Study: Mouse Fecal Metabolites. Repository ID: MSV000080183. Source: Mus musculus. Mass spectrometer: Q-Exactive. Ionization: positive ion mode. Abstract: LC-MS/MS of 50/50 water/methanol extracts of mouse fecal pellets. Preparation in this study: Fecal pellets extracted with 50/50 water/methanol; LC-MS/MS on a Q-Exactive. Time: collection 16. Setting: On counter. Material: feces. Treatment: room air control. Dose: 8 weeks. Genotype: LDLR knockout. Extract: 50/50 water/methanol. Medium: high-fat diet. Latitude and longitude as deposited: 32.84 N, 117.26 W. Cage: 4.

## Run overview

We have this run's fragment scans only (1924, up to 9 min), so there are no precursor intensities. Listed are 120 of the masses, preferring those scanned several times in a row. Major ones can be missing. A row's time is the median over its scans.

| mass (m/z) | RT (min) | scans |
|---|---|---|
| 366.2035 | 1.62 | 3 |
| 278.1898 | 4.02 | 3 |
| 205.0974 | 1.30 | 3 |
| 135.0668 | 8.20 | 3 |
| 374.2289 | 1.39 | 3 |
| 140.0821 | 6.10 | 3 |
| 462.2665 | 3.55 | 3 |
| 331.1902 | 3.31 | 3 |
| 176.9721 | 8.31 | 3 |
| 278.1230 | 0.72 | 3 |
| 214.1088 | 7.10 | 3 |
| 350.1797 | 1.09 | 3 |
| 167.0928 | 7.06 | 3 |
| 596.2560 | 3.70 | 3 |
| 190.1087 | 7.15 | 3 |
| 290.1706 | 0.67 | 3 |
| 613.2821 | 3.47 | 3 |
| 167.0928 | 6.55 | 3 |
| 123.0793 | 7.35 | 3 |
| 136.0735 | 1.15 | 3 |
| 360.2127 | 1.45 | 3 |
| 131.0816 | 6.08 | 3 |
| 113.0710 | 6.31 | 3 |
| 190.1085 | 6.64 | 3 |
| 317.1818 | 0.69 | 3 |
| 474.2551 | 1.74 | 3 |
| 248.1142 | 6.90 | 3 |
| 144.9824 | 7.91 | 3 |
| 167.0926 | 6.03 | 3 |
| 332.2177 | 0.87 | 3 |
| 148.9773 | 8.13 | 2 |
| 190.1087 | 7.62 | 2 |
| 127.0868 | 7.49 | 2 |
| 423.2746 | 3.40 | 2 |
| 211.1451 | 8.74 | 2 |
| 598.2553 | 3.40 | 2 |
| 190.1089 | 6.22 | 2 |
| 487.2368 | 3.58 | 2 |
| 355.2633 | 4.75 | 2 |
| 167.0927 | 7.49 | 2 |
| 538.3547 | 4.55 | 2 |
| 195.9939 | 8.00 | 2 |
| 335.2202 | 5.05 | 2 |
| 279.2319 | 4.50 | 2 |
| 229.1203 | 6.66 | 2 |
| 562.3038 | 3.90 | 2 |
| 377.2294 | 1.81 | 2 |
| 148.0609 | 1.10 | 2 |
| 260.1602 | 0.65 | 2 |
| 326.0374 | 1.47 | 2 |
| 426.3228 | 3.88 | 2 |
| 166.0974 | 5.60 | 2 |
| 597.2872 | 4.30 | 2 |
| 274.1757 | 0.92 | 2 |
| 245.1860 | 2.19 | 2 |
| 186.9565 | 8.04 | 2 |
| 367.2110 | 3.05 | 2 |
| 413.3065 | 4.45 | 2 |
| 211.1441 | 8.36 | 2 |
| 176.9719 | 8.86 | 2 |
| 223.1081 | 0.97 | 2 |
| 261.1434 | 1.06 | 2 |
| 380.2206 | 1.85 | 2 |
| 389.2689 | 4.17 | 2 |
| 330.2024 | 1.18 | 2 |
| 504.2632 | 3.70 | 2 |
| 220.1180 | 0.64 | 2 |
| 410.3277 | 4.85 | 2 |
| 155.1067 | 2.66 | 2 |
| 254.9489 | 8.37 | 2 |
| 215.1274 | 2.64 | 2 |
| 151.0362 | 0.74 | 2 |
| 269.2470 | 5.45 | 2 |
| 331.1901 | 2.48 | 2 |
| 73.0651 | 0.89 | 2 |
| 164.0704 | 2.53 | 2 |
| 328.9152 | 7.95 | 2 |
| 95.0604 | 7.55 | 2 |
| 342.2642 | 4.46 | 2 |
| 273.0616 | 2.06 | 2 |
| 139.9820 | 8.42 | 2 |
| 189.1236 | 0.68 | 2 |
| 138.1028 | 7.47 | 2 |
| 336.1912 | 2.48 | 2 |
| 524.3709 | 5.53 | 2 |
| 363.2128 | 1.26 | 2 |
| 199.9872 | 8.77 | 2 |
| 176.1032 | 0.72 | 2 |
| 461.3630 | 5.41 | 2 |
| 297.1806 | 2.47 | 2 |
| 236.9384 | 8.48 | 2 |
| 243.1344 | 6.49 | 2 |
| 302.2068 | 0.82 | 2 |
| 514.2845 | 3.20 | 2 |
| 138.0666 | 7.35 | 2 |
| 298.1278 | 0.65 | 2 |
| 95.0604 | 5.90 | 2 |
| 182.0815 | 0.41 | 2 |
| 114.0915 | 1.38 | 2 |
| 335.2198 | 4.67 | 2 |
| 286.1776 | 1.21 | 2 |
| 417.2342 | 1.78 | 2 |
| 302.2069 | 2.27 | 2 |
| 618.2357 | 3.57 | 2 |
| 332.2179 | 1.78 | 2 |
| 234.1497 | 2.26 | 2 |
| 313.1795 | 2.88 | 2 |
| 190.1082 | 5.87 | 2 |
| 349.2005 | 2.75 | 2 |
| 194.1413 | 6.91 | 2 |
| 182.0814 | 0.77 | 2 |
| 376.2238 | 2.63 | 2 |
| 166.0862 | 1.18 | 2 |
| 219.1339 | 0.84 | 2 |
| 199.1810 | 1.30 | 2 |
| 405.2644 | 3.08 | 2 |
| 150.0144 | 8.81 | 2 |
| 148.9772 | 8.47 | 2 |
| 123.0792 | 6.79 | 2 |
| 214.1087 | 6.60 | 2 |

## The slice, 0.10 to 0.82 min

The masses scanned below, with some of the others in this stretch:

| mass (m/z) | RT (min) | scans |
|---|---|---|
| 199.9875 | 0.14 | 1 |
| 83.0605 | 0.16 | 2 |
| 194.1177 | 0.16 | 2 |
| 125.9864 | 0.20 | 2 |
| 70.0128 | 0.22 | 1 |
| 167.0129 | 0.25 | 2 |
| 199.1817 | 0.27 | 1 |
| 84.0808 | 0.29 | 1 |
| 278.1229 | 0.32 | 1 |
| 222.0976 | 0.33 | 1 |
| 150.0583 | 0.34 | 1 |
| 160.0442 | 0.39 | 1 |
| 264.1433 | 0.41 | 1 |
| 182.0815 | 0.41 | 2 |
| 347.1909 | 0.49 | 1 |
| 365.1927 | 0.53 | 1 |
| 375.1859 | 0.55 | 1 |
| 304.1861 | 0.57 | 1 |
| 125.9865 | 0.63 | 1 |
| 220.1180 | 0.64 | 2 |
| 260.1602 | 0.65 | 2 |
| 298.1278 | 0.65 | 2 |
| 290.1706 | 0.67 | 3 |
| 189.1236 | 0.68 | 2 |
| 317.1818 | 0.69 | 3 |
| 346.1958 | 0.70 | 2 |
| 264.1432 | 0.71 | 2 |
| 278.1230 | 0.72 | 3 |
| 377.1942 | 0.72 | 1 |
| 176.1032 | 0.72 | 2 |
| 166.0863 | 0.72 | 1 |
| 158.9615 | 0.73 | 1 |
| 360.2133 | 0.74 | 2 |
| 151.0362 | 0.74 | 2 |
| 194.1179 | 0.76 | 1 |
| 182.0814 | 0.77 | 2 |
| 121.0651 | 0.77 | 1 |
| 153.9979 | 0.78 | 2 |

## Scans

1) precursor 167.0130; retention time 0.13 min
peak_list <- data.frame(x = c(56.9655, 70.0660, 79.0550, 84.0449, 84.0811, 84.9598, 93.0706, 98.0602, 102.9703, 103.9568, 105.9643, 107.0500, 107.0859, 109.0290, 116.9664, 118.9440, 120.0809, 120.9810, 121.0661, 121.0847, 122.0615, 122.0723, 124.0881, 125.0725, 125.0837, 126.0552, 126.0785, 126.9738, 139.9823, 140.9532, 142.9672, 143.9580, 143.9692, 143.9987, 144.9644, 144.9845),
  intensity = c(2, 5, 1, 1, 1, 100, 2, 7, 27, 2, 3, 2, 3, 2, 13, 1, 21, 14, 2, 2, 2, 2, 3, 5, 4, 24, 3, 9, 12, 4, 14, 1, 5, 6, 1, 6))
Reads as inorganic or metal-containing ion. A better scan would help confirm this. Confidence 0.78.

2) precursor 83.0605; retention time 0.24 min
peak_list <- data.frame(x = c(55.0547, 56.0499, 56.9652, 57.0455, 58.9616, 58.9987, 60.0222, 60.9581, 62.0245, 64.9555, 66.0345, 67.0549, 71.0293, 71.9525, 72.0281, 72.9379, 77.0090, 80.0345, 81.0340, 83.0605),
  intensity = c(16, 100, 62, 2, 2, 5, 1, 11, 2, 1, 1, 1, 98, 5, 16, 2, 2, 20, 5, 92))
Composition C4H7N2+; not identified further. A better scan would help confirm this.

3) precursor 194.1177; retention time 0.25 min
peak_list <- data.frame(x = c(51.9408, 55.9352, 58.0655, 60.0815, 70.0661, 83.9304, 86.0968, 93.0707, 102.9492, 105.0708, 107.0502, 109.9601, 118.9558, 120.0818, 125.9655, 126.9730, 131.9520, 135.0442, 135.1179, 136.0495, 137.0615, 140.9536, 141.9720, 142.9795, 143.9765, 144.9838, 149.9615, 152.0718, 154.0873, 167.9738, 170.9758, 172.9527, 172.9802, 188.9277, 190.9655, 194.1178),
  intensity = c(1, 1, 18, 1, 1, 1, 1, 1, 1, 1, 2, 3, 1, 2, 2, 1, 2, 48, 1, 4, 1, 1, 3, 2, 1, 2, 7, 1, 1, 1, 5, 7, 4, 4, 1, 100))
Best ion formula, uncertain: C11H16NO2+. Confidence 0.66.
Peak formulas, by exact mass:
58.0655 C3H8N+ (C8H8O2 lost)
135.0442 C8H7O2+ (C3H9N lost)
194.1178 precursor
Ranked candidates for C11H16NO2 [M]+:
(3-carboxyphenyl)methyl-trimethylazanium, C[N+](C)(C)Cc1cccc(C(=O)O)c1 (31%)
(4-carboxyphenyl)methyl-trimethylazanium, C[N+](C)(C)Cc1ccc(C(=O)O)cc1 (5%)
none of these (64%)

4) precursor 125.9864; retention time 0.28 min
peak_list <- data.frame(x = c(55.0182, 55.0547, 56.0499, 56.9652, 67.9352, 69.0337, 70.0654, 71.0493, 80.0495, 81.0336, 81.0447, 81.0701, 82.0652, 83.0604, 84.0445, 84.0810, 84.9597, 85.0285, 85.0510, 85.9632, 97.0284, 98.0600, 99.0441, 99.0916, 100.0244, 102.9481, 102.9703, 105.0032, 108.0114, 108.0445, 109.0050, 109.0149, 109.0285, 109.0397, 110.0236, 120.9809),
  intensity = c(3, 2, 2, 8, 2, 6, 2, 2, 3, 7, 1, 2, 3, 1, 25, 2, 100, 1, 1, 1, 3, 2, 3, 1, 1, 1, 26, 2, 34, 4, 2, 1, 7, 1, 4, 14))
Likely calcium adduct ion: CaC3H4NO2+. Confidence 0.65.

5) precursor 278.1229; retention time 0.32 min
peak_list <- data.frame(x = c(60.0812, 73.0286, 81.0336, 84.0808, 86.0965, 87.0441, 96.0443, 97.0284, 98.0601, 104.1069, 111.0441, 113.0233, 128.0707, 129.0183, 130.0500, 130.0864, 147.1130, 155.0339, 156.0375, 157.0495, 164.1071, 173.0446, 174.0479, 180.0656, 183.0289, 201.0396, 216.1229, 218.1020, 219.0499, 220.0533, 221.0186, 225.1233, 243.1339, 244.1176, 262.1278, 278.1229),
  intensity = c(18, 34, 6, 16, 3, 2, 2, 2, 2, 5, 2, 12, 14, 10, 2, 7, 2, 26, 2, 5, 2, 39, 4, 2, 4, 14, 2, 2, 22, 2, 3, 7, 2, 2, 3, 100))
Best ion formula, uncertain: C11H20NO7+. Confidence 0.88.
Peak formulas, by exact mass:
60.0812 C3H10N+
73.0286 C3H5O2+
81.0336 C5H5O+ (C6H15NO6 lost)
84.0808 C5H10N+ (C6H10O7 lost)
86.0965 C5H12N+ (C6H8O7 lost)
87.0441 C4H7O2+ (C7H13NO5 lost)
96.0443 C5H6NO+ (C6H14O6 lost)
97.0284 C5H5O2+ (C6H15NO5 lost)
98.0601 C5H8NO+ (C6H12O6 lost)
104.1069 C5H14NO+ (C6H6O6 lost)
111.0441 C6H7O2+ (C5H13NO5 lost)
113.0233 C5H5O3+ (C6H15NO4 lost)
128.0707 C6H10NO2+ (C5H10O5 lost)
129.0183 C5H5O4+ (C6H15NO3 lost)
130.0500 C5H8NO3+ (C6H12O4 lost)
130.0864 C6H12NO2+ (C5H8O5 lost)
157.0495 C7H9O4+ (C4H11NO3 lost)
164.1071 C10H14NO+
173.0446 C7H9O5+ (C4H11NO2 lost)
180.0656 C9H10NO3+
183.0289 C8H7O5+
201.0396 C8H9O6+
216.1229 C10H18NO4+ (CH2O3 lost)
218.1020 C9H16NO5+ (C2H4O2 lost)
219.0499 C8H11O7+ (C3H9N lost)
278.1229 precursor

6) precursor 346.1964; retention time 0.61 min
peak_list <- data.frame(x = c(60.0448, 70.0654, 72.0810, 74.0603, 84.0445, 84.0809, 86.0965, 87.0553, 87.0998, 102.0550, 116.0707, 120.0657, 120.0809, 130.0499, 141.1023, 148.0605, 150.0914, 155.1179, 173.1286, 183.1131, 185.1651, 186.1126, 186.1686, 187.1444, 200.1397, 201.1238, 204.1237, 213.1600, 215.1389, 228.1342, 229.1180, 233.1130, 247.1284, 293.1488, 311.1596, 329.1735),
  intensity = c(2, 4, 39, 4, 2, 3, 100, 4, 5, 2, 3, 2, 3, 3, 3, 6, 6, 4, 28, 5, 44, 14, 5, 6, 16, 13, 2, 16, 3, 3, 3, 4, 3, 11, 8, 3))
Ion C15H28N3O6+, likely [M+H]+ of C15H27N3O6; structure open. Confidence 0.94.
Peak formulas, by exact mass:
70.0654 C4H8N+
72.0810 C4H10N+
86.0965 C5H12N+
148.0605 C5H10NO4+ (C10H18N2O2 lost)
150.0914 C9H12NO+ (C6H16N2O5 lost)
155.1179 C8H15N2O+ (C7H13NO5 lost)
173.1286 C8H17N2O2+ (C7H11NO4 lost)
183.1131 C9H15N2O2+ (C6H13NO4 lost)
185.1651 C10H21N2O+ (C5H7NO5 lost)
186.1126 C9H16NO3+ (C6H12N2O3 lost)
187.1444 C9H19N2O2+ (C6H9NO4 lost)
200.1397 C9H18N3O2+ (C6H10O4 lost)
201.1238 C9H17N2O3+ (C6H11NO3 lost)
213.1600 C11H21N2O2+ (C4H7NO4 lost)
293.1488 C15H21N2O4+ (2 H2O + NH3 lost)
311.1596 C15H23N2O5+ (H2O + NH3 lost)
Ranked candidates for C15H27N3O6 [M+H]+:
Val-Leu-Asp, CC(C)CC(NC(=O)C(N)C(C)C)C(=O)NC(CC(=O)O)C(=O)O (11%)
Val-Ile-Asp, CCC(C)C(NC(=O)C(N)C(C)C)C(=O)NC(CC(=O)O)C(=O)O (5%)
Leu-Val-Asp, CC(C)CC(N)C(=O)NC(C(=O)NC(CC(=O)O)C(=O)O)C(C)C (3%)
none of these (81%)

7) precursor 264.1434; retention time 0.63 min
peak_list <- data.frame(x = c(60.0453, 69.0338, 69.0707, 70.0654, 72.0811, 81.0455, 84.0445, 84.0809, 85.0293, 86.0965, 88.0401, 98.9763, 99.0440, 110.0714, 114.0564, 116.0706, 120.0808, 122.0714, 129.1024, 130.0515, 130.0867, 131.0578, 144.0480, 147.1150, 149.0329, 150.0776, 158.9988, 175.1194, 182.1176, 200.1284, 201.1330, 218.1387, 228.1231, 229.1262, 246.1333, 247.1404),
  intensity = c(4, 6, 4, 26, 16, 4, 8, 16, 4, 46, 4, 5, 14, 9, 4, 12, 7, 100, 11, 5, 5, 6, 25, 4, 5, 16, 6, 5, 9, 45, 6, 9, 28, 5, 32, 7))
Best ion formula, uncertain: C11H22NO6+. Confidence 0.89.
Peak formulas, by exact mass:
69.0338 C4H5O+ (C7H17NO5 lost)
70.0654 C4H8N+ (C7H14O6 lost)
72.0811 C4H10N+ (C7H12O6 lost)
84.0445 C4H6NO+ (C7H16O5 lost)
84.0809 C5H10N+ (C6H12O6 lost)
85.0293 C4H5O2+ (C7H17NO4 lost)
86.0965 C5H12N+ (C6H10O6 lost)
88.0401 C3H6NO2+ (C8H16O4 lost)
99.0440 C5H7O2+ (C6H15NO4 lost)
116.0706 C5H10NO2+ (C6H12O4 lost)
120.0808 C8H10N+
130.0867 C6H12NO2+ (C5H10O4 lost)
182.1176 C10H16NO2+
200.1284 C10H18NO3+ (CH2O2 + H2O lost)
218.1387 C10H20NO4+ (CH2O2 lost)
228.1231 C11H18NO4+ (2 H2O lost)
246.1333 C11H20NO5+ (H2O lost)

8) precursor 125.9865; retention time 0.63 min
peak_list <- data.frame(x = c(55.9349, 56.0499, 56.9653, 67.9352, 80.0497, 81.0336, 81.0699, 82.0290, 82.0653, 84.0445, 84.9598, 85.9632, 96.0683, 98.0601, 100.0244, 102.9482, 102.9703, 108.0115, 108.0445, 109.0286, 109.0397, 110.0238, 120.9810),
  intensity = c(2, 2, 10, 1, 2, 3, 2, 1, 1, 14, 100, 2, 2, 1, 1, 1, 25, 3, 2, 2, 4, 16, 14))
Likely calcium adduct ion: CaC3H4NO2+. Confidence 0.65.

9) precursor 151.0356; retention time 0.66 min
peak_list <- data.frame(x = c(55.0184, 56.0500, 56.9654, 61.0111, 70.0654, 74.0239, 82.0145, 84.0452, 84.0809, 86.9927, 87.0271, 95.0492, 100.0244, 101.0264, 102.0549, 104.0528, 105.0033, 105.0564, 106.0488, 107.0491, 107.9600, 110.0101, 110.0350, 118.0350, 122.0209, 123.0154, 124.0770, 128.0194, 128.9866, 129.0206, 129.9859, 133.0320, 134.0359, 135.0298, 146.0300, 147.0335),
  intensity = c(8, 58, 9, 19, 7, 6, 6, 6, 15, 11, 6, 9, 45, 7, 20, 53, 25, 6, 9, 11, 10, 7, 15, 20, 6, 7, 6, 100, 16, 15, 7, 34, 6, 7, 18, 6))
Likely magnesium adduct ion: MgC5H7N2O2+. A better scan would help confirm this. Confidence 0.77.

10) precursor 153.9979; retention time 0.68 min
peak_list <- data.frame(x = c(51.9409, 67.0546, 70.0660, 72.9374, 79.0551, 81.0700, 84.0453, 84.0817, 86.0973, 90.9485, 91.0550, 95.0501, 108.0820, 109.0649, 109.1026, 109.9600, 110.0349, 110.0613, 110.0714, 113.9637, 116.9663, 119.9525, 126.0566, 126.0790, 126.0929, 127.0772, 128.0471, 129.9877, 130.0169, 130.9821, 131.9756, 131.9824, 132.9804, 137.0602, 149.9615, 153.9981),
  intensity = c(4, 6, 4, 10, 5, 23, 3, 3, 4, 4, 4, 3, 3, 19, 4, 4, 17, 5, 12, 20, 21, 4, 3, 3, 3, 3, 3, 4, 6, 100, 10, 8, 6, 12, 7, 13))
Reads as inorganic or metal-containing ion. Confidence 0.80.

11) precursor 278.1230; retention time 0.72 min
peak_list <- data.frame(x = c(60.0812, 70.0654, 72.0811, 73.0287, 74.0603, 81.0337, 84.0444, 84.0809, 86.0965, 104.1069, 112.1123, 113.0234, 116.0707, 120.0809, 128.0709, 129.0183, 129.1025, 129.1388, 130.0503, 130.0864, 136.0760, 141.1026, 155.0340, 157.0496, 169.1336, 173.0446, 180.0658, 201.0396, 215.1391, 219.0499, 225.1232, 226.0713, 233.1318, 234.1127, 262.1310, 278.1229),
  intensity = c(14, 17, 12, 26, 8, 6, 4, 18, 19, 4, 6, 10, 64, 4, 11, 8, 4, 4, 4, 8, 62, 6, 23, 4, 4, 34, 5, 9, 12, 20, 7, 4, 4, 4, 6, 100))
Best ion formula, uncertain: C11H20NO7+. Confidence 0.86.
Peak formulas, by exact mass:
60.0812 C3H10N+
70.0654 C4H8N+
72.0811 C4H10N+
73.0287 C3H5O2+
74.0603 C3H8NO+
81.0337 C5H5O+ (C6H15NO6 lost)
84.0444 C4H6NO+ (C7H14O6 lost)
84.0809 C5H10N+ (C6H10O7 lost)
86.0965 C5H12N+ (C6H8O7 lost)
104.1069 C5H14NO+ (C6H6O6 lost)
112.1123 C7H14N+ (C4H6O7 lost)
113.0234 C5H5O3+ (C6H15NO4 lost)
116.0707 C5H10NO2+ (C6H10O5 lost)
120.0809 C8H10N+
128.0709 C6H10NO2+ (C5H10O5 lost)
129.0183 C5H5O4+ (C6H15NO3 lost)
130.0503 C5H8NO3+ (C6H12O4 lost)
130.0864 C6H12NO2+ (C5H8O5 lost)
136.0760 C8H10NO+
157.0496 C7H9O4+ (C4H11NO3 lost)
173.0446 C7H9O5+ (C4H11NO2 lost)
180.0658 C9H10NO3+
201.0396 C8H9O6+
219.0499 C8H11O7+ (C3H9N lost)
226.0713 C10H12NO5+
278.1229 precursor

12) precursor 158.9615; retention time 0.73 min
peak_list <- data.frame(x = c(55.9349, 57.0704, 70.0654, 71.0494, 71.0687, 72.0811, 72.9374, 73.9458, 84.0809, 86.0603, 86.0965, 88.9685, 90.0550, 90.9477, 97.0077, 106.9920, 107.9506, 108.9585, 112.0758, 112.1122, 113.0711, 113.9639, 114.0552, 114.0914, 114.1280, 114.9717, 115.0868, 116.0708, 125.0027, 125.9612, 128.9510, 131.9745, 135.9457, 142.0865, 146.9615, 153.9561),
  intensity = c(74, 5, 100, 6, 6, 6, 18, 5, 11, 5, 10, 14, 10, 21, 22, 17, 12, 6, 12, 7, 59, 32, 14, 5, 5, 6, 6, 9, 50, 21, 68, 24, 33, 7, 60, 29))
Reads as salt cluster ion. A better scan would help confirm this. Confidence 0.95.

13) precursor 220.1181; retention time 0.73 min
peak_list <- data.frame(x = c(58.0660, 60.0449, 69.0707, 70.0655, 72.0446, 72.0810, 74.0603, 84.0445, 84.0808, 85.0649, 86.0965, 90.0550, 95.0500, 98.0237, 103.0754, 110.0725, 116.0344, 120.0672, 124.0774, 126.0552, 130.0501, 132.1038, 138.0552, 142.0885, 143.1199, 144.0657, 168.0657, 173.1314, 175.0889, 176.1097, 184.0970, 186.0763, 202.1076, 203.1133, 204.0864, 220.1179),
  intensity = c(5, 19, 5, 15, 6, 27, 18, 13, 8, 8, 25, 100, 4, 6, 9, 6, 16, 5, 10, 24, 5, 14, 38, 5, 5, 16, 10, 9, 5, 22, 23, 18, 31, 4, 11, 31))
Likely pantothenic acid, CC(C)(CO)C(O)C(=O)NCCC(=O)O (C9H17NO5, [M+H]+). Confidence 0.81.
Peak formulas, by exact mass:
58.0660 C3H8N+ (C6H10O5 lost)
60.0449 C2H6NO+ (C7H12O4 lost)
69.0707 C5H9+ (C4H9NO5 lost)
70.0655 C4H8N+ (C5H10O5 lost)
72.0446 C3H6NO+ (C6H12O4 lost)
72.0810 C4H10N+ (C5H8O5 lost)
74.0603 C3H8NO+ (C6H10O4 lost)
84.0445 C4H6NO+ (C5H12O4 lost)
84.0808 C5H10N+ (C4H8O5 lost)
85.0649 C5H9O+ (C4H9NO4 lost)
86.0965 C5H12N+ (C4H6O5 lost)
90.0550 C3H8NO2+ (C6H10O3 lost)
95.0500 C6H7O+
98.0237 C4H4NO2+
103.0754 C5H11O2+ (C4H7NO3 lost)
116.0344 C4H6NO3+ (C5H12O2 lost)
126.0552 C6H8NO2+
130.0501 C5H8NO3+ (C4H10O2 lost)
138.0552 C7H8NO2+
144.0657 C6H10NO3+ (C3H8O2 lost)
168.0657 C8H10NO3+
184.0970 C9H14NO3+ (2 H2O lost)
186.0763 C8H12NO4+
202.1076 C9H16NO4+ (H2O lost)
204.0864 C8H14NO5+ (CH4 lost)
220.1179 precursor
Ranked candidates for C9H17NO5 [M+H]+:
pantothenic acid, CC(C)(CO)C(O)C(=O)NCCC(=O)O (81%)
CC(C)(CO)C(O)C(=O)OCCC(N)=O (6%)
none of these (13%)

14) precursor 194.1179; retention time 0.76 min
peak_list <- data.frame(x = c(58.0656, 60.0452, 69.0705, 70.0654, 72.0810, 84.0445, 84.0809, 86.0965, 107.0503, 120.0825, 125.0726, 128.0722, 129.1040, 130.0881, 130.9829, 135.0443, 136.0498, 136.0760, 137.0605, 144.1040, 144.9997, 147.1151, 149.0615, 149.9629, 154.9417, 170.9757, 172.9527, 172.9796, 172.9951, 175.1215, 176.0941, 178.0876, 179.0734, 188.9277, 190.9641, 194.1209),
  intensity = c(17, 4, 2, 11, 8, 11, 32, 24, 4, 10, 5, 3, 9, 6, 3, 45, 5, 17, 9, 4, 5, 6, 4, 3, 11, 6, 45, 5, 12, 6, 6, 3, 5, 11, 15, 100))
Precursor loses C3H9N to 135.0443. By mass alone: 137.0605 C8H9O2+, 136.0760 C8H10NO+, 86.0965 C5H12N+, 84.0809 C5H10N+, 84.0445 C4H6NO+, 72.0810 C4H10N+, 70.0654 C4H8N+, 69.0705 C5H9+, 60.0452 C2H6NO+, 58.0656 C3H8N+. Formula: undetermined. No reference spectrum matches.

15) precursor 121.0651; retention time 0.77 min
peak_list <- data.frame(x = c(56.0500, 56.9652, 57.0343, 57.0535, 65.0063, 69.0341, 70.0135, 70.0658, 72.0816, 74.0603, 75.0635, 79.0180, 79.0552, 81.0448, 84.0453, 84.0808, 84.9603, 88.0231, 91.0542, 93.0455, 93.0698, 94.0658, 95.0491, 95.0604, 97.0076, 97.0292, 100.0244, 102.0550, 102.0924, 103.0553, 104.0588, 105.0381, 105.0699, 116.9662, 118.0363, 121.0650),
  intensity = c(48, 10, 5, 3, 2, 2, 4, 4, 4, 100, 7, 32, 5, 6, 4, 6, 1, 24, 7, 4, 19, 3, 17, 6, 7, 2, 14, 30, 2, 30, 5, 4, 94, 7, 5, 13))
Best ion formula, uncertain: C8H9O+.

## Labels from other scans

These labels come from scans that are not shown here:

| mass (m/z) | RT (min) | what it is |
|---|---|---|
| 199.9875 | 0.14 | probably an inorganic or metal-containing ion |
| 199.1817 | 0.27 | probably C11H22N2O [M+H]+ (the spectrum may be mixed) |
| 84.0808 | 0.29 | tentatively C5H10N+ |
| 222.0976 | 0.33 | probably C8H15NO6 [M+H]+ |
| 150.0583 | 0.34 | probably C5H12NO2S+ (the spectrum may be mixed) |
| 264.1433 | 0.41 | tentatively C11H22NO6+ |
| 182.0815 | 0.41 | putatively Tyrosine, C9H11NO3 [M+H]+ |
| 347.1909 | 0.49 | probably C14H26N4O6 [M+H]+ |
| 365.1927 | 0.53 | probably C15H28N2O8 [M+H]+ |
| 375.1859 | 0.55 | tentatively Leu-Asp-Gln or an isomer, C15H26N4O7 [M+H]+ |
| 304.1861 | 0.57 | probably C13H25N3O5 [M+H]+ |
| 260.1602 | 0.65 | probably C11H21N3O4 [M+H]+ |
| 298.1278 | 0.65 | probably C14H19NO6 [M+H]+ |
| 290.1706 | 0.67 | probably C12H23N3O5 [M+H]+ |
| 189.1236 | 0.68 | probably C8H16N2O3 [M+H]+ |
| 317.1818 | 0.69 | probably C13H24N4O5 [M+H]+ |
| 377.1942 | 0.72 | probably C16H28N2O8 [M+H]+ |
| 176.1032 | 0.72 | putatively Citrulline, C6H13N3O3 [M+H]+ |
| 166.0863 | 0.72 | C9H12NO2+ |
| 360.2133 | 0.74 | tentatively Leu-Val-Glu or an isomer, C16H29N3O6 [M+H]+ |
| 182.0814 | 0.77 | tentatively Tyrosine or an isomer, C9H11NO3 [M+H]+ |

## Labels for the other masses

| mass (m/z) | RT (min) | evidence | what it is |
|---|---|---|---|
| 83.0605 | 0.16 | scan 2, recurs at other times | probably C4H7N2+ (perhaps background, or a peak's tail) |
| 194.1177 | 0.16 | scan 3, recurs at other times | tentatively C11H16NO2+ (perhaps background, or a peak's tail) |
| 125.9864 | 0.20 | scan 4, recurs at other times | probably a calcium adduct ion (perhaps background, or a peak's tail) |
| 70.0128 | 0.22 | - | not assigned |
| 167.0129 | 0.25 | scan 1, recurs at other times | probably an inorganic or metal-containing ion (perhaps background, or a peak's tail) |
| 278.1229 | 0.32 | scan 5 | tentatively C11H20NO7+ |
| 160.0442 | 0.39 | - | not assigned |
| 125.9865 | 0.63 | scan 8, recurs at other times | probably a calcium adduct ion (perhaps background, or a peak's tail) |
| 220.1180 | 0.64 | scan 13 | likely pantothenic acid, C9H17NO5 [M+H]+ |
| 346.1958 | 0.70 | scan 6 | probably C15H27N3O6 [M+H]+ |
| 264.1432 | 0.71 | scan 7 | tentatively C11H22NO6+ |
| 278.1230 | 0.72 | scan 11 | tentatively C11H20NO7+ |
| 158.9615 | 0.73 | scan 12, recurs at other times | probably a salt cluster ion (perhaps background, or a peak's tail) |
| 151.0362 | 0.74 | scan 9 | probably a magnesium adduct ion |
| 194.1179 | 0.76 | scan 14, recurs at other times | not assigned (perhaps background, or a peak's tail) |
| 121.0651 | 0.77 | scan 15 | tentatively C8H9O+ |
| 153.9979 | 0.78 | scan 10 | probably an inorganic or metal-containing ion |